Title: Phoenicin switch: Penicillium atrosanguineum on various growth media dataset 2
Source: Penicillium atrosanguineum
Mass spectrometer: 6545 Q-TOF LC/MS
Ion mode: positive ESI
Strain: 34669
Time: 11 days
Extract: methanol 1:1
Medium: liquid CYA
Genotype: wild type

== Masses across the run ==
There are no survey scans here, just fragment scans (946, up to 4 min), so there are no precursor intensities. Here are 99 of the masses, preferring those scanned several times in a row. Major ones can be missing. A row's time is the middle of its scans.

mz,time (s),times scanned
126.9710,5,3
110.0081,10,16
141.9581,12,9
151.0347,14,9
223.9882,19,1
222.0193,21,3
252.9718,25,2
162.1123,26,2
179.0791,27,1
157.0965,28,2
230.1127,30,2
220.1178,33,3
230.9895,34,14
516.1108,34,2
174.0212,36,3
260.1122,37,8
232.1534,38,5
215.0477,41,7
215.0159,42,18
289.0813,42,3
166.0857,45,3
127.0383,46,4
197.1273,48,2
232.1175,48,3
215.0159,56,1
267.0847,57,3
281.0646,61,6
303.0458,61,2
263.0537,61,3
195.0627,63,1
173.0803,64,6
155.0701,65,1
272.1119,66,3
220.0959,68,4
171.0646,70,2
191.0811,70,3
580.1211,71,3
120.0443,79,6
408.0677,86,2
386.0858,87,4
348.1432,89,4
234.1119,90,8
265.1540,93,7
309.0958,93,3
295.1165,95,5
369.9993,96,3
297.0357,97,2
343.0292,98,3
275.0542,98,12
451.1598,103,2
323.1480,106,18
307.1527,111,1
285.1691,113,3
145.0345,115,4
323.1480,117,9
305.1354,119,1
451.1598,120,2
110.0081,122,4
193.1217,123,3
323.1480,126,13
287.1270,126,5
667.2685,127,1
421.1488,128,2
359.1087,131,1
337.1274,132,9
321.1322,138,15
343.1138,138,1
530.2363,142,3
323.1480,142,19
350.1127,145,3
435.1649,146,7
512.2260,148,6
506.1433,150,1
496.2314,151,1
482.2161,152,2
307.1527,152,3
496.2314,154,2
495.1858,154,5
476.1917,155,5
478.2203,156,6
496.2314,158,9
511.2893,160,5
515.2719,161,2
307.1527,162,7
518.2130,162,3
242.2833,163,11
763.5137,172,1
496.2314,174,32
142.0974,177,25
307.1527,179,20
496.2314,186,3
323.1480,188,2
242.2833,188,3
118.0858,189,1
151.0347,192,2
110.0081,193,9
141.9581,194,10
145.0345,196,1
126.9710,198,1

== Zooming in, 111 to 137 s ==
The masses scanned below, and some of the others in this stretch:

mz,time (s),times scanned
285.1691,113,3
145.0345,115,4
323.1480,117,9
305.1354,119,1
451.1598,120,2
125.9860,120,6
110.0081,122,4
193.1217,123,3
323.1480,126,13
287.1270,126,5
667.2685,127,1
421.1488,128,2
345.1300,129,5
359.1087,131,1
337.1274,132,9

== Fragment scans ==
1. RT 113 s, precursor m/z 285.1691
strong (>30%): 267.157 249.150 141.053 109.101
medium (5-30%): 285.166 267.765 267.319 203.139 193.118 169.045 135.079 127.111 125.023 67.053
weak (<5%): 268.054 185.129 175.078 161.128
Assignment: Ion C15H25O5+, likely [M+H]+ of C15H24O5; structure open.
Assigned peaks: 67.053 C5H7+; 109.101 C8H13+; 125.023 C6H5O3+; 127.111 C8H15O+; 135.079 C9H11O+; 141.053 C7H9O3+; 249.150 C15H21O3+ loss of 2 H2O; 267.157 C15H23O4+ loss of H2O; 285.166 C15H25O5+ precursor
Chance of each structure for C15H24O5 [M+H]+: 23% 6-(2,9-dihydroxynonyl)-4-hydroxy-3-methyl-2H-pyran-2-one, Cc1c(O)cc(CC(O)CCCCCCCO)oc1=O; 77% other

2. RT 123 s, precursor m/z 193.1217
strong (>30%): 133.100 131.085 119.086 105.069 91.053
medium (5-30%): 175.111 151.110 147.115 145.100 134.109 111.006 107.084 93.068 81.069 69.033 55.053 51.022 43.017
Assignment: Composition C12H17O2+; not identified further.
Assigned peaks: 43.017 C2H3O+; 51.022 C4H3+; 55.053 C4H7+; 69.033 C4H5O+; 81.069 C6H9+; 91.053 C7H7+; 93.068 C7H9+; 105.069 C8H9+ loss of C4H8O2; 107.084 C8H11+ loss of C4H6O2; 119.086 C9H11+ loss of C3H6O2; 131.085 C10H11+ loss of C2H6O2; 133.100 C10H13+ loss of C2H4O2; 145.100 C11H13+ loss of CH4O2; 147.115 C11H15+ loss of CH2O2; 151.110 C10H15O+ loss of C2H2O; 175.111 C12H15O+ loss of H2O

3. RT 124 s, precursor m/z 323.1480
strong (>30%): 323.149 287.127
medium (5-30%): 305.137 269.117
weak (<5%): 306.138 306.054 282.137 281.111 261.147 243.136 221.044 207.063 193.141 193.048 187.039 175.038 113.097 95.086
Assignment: Ion C17H23O6+, likely [M+H]+ of C17H22O6; structure open.
Assigned peaks: 193.048 C10H9O4+; 207.063 C11H11O4+; 269.117 C17H17O3+ loss of 3 H2O; 287.127 C17H19O4+ loss of 2 H2O; 305.137 C17H21O5+ loss of H2O; 323.149 C17H23O6+ precursor

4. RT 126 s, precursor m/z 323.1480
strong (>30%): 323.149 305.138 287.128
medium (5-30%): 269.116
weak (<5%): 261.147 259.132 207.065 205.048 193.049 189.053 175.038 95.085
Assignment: Ion C17H23O6+, likely [M+H]+ of C17H22O6; structure open.
Assigned peaks: 193.049 C10H9O4+; 269.116 C17H17O3+ loss of 3 H2O; 287.128 C17H19O4+ loss of 2 H2O; 305.138 C17H21O5+ loss of H2O; 323.149 C17H23O6+ precursor

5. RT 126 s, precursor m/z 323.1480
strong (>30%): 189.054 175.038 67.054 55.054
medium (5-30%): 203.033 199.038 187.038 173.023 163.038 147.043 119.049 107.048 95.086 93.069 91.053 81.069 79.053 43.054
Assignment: Reads as metal adduct ion.

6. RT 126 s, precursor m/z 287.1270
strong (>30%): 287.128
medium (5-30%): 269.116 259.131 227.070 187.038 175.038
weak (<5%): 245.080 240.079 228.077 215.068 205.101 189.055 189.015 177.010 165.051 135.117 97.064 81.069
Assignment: Composition C17H19O4+; not identified further.
Assigned peaks: 81.069 C6H9+; 97.064 C6H9O+; 135.117 C10H15+; 175.038 C10H7O3+; 187.038 C11H7O3+; 189.055 C11H9O3+ loss of C6H10O; 205.101 C16H13+; 215.068 C13H11O3+ loss of C4H8O; 227.070 C14H11O3+ loss of C3H8O; 245.080 C14H13O4+ loss of C3H6; 259.131 C16H19O3+ loss of CO; 269.116 C17H17O3+ loss of H2O; 287.128 C17H19O4+ precursor

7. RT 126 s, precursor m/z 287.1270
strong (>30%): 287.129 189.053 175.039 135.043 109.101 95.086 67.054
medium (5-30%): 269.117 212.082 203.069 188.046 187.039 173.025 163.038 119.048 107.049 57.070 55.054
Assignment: Composition C17H19O4+; not identified further.
Assigned peaks: 55.054 C4H7+; 57.070 C4H9+; 67.054 C5H7+; 95.086 C7H11+; 107.049 C7H7O+; 109.101 C8H13+; 119.048 C8H7O+; 135.043 C8H7O2+; 163.038 C9H7O3+; 175.039 C10H7O3+; 187.039 C11H7O3+; 189.053 C11H9O3+ loss of C6H10O; 203.069 C12H11O3+ loss of C5H8O; 269.117 C17H17O3+ loss of H2O; 287.129 C17H19O4+ precursor

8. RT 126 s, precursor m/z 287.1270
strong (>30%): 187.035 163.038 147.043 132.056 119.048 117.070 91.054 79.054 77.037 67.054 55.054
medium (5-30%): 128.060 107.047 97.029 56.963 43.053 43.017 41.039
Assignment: Tentative composition C17H19O4+.
Assigned peaks: 41.039 C3H5+; 43.017 C2H3O+; 43.053 C3H7+; 55.054 C4H7+; 67.054 C5H7+; 77.037 C6H5+; 79.054 C6H7+; 91.054 C7H7+; 97.029 C5H5O2+; 107.047 C7H7O+; 117.070 C9H9+; 119.048 C8H7O+; 147.043 C9H7O2+; 163.038 C9H7O3+

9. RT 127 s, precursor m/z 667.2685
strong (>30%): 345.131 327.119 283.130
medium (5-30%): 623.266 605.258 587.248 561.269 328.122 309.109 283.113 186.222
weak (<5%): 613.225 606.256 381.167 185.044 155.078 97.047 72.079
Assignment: Elutes with scan 3, and together they fit one molecule, C17H22O6, as [M+H]+ there and [2M+Na]+ here. Without that clue: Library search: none. No formula scored well.

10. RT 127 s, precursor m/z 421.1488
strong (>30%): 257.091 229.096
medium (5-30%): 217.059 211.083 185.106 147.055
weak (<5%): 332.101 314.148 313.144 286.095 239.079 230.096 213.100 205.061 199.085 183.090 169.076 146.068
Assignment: Tentatively Fumigatoside F, CC1NC2N(C1=O)c1ccccc1C2(O)CC(C(=O)O)n1cnc2ccccc2c1=O (C22H20N4O5, [M+H]+). This scan alone may not settle the call.
Assigned peaks: 147.055 C8H7N2O+; 185.106 C12H13N2+; 211.083 C8H11N4O3+; 217.059 C11H9N2O3+; 229.096 C13H13N2O2+; 257.091 C14H13N2O3+
Chance of each structure for C22H20N4O5 [M+H]+: 61% Fumigatoside F, CC1NC2N(C1=O)c1ccccc1C2(O)CC(C(=O)O)n1cnc2ccccc2c1=O; 39% other

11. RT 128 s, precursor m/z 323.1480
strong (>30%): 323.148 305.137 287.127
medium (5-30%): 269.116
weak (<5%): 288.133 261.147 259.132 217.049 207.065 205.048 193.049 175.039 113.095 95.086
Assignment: Ion C17H23O6+, likely [M+H]+ of C17H22O6; structure open.
Assigned peaks: 193.049 C10H9O4+; 269.116 C17H17O3+ loss of 3 H2O; 287.127 C17H19O4+ loss of 2 H2O; 305.137 C17H21O5+ loss of H2O; 323.148 C17H23O6+ precursor

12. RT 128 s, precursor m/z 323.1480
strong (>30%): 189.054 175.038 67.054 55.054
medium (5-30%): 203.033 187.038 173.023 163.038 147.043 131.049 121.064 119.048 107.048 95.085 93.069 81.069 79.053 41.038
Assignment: Reads as metal adduct ion.

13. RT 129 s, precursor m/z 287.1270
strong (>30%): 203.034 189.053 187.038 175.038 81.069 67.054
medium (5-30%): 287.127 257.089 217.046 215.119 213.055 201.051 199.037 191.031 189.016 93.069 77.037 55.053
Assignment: Composition C17H19O4+; not identified further.
Assigned peaks: 55.053 C4H7+; 67.054 C5H7+; 77.037 C6H5+; 81.069 C6H9+; 93.069 C7H9+; 175.038 C10H7O3+; 187.038 C11H7O3+; 189.053 C11H9O3+ loss of C6H10O; 191.031 C10H7O4+ loss of C7H12; 199.037 C12H7O3+ loss of C5H12O; 203.034 C11H7O4+ loss of C6H12; 213.055 C13H9O3+ loss of C4H10O; 217.046 C12H9O4+ loss of C5H10; 287.127 C17H19O4+ precursor

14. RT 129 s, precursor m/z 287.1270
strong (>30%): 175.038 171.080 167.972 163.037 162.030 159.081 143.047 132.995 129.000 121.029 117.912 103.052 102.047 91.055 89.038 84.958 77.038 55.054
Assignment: Tentative composition C17H19O4+.
Assigned peaks: 55.054 C4H7+; 77.038 C6H5+; 89.038 C7H5+; 91.055 C7H7+; 103.052 C8H7+; 121.029 C7H5O2+; 143.047 C10H7O+; 159.081 C11H11O+; 163.037 C9H7O3+; 171.080 C12H11O+; 175.038 C10H7O3+

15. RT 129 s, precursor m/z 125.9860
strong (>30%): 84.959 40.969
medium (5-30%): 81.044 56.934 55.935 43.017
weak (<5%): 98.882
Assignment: Reads as inorganic or metal-containing ion.

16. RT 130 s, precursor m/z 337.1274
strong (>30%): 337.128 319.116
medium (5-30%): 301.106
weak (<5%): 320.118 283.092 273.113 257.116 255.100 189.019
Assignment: Ion C17H21O7+, likely [M+H]+ of C17H20O7; structure open.
Assigned peaks: 301.106 C17H17O5+ loss of 2 H2O; 319.116 C17H19O6+ loss of H2O; 337.128 C17H21O7+ precursor

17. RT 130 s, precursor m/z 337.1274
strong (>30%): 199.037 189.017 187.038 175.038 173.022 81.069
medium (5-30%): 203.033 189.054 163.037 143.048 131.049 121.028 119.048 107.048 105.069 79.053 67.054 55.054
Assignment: Reads as metal adduct ion.

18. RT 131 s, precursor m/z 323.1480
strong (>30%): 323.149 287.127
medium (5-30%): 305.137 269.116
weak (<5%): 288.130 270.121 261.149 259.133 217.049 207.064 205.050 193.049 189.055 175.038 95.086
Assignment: Ion C17H23O6+, likely [M+H]+ of C17H22O6; structure open.
Assigned peaks: 175.038 C10H7O3+; 193.049 C10H9O4+; 259.133 C16H19O3+ loss of CH2O2 + H2O; 269.116 C17H17O3+ loss of 3 H2O; 287.127 C17H19O4+ loss of 2 H2O; 305.137 C17H21O5+ loss of H2O; 323.149 C17H23O6+ precursor

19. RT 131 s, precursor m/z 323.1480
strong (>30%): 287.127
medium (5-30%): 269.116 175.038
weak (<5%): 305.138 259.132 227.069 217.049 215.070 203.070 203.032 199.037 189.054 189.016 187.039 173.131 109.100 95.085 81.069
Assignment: Ion C17H23O6+, likely [M+H]+ of C17H22O6; structure open.
Assigned peaks: 175.038 C10H7O3+; 269.116 C17H17O3+ loss of 3 H2O; 287.127 C17H19O4+ loss of 2 H2O

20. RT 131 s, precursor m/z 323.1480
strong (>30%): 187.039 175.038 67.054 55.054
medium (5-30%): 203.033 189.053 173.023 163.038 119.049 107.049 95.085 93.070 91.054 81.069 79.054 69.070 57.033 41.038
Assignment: Reads as metal adduct ion.

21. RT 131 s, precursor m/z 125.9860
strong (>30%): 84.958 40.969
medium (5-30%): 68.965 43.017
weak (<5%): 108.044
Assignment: Reads as inorganic or metal-containing ion. This scan alone may not settle the call.

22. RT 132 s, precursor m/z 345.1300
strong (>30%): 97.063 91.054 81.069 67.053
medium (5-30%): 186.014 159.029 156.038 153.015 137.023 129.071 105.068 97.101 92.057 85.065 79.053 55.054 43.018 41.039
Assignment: Appears at about the same time as scan 3, and together they fit one molecule, C17H22O6, as [M+H]+ there and [M+Na]+ here. So this ion is probably C17H22NaO6+.
Assigned peaks: 41.039 C3H5+; 43.018 C2H3O+; 55.054 C4H7+; 85.065 C5H9O+; 91.054 C7H7+; 97.101 C7H13+; 129.071 C10H9+; 137.023 C7H5O3+; 153.015 C5H6NaO4+; 159.029 C6H7O5+

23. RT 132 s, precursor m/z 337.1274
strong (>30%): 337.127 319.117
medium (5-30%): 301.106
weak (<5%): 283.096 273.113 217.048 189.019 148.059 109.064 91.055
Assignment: Ion C17H21O7+, likely [M+H]+ of C17H20O7; structure open. This scan alone may not settle the call.
Assigned peaks: 283.096 C17H15O4+ loss of 3 H2O; 301.106 C17H17O5+ loss of 2 H2O; 319.117 C17H19O6+ loss of H2O; 337.127 C17H21O7+ precursor

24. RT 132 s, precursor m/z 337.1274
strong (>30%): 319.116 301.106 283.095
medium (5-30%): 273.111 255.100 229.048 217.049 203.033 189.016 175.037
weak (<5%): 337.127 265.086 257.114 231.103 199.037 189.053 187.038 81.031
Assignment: Ion C17H21O7+, likely [M+H]+ of C17H20O7; structure open.
Assigned peaks: 175.037 C10H7O3+; 203.033 C11H7O4+; 217.049 C12H9O4+; 255.100 C16H15O3+; 273.111 C16H17O4+ loss of CH2O2 + H2O; 283.095 C17H15O4+ loss of 3 H2O; 301.106 C17H17O5+ loss of 2 H2O; 319.116 C17H19O6+ loss of H2O; 337.127 C17H21O7+ precursor

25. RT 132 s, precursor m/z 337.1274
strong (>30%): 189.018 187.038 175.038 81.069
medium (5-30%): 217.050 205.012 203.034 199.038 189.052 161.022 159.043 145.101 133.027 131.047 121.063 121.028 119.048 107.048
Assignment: Reads as metal adduct ion.

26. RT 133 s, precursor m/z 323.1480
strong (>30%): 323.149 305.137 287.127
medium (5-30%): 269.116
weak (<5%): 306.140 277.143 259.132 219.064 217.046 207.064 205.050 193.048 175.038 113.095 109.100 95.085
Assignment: Ion C17H23O6+, likely [M+H]+ of C17H22O6; structure open.
Assigned peaks: 175.038 C10H7O3+; 193.048 C10H9O4+; 259.132 C16H19O3+ loss of CH2O2 + H2O; 269.116 C17H17O3+ loss of 3 H2O; 287.127 C17H19O4+ loss of 2 H2O; 305.137 C17H21O5+ loss of H2O; 323.149 C17H23O6+ precursor

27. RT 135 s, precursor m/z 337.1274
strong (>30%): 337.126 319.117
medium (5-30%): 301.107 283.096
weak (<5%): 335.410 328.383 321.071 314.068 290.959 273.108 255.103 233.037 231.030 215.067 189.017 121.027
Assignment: Ion C17H21O7+, likely [M+H]+ of C17H20O7; structure open. This scan alone may not settle the call.
Assigned peaks: 283.096 C17H15O4+ loss of 3 H2O; 301.107 C17H17O5+ loss of 2 H2O; 319.117 C17H19O6+ loss of H2O; 337.126 C17H21O7+ precursor

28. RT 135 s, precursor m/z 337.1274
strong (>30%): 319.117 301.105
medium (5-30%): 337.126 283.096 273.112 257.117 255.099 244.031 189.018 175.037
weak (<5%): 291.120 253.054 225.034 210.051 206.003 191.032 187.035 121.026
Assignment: Ion C17H21O7+, likely [M+H]+ of C17H20O7; structure open.
Assigned peaks: 175.037 C10H7O3+; 255.099 C16H15O3+; 257.117 C16H17O3+ loss of CH4O4; 273.112 C16H17O4+ loss of CH2O2 + H2O; 283.096 C17H15O4+ loss of 3 H2O; 291.120 C16H19O5+ loss of CH2O2; 301.105 C17H17O5+ loss of 2 H2O; 319.117 C17H19O6+ loss of H2O; 337.126 C17H21O7+ precursor

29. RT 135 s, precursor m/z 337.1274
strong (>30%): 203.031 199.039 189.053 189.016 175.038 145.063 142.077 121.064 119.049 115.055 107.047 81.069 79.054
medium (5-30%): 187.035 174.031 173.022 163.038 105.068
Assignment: Ion C17H21O7+, likely [M+H]+ of C17H20O7; structure open.
Assigned peaks: 79.054 C6H7+; 81.069 C6H9+; 105.068 C8H9+; 107.047 C7H7O+; 115.055 C9H7+; 119.049 C8H7O+; 121.064 C8H9O+; 145.063 C10H9O+; 163.038 C9H7O3+; 175.038 C10H7O3+; 189.053 C11H9O3+

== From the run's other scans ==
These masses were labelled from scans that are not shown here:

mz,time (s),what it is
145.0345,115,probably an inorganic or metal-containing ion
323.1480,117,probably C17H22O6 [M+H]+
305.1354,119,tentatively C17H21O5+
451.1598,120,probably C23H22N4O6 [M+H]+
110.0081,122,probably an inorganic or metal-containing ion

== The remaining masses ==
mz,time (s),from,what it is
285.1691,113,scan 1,probably C15H24O5 [M+H]+
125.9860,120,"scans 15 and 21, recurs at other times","probably an inorganic or metal-containing ion (perhaps background, or a peak's tail)"
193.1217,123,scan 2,C12H17O2+
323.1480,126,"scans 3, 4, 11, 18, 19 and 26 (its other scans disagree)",probably C17H22O6 [M+H]+
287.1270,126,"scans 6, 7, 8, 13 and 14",C17H19O4+
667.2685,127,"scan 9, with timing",probably [2M+Na]+ of the molecule that gives 323.1480 (C17H22O6)
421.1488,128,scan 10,"tentatively Fumigatoside F, C22H20N4O5 [M+H]+"
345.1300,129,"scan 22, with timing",probably [M+Na]+ of the molecule that gives 323.1480 (C17H22O6)
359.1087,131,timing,probably [M+Na]+ of the molecule that gives 337.1274 (C17H20O7)
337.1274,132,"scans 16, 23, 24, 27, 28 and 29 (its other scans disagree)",probably C17H20O7 [M+H]+

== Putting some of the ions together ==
- At 126 s, 3 masses probably come from one molecule, C17H22O6: 323.1480 [M+H]+, 345.1300 [M+Na]+ and 667.2685 [2M+Na]+.
- At 132 s, 2 masses probably come from one molecule, C17H20O7: 337.1274 [M+H]+ and 359.1087 [M+Na]+.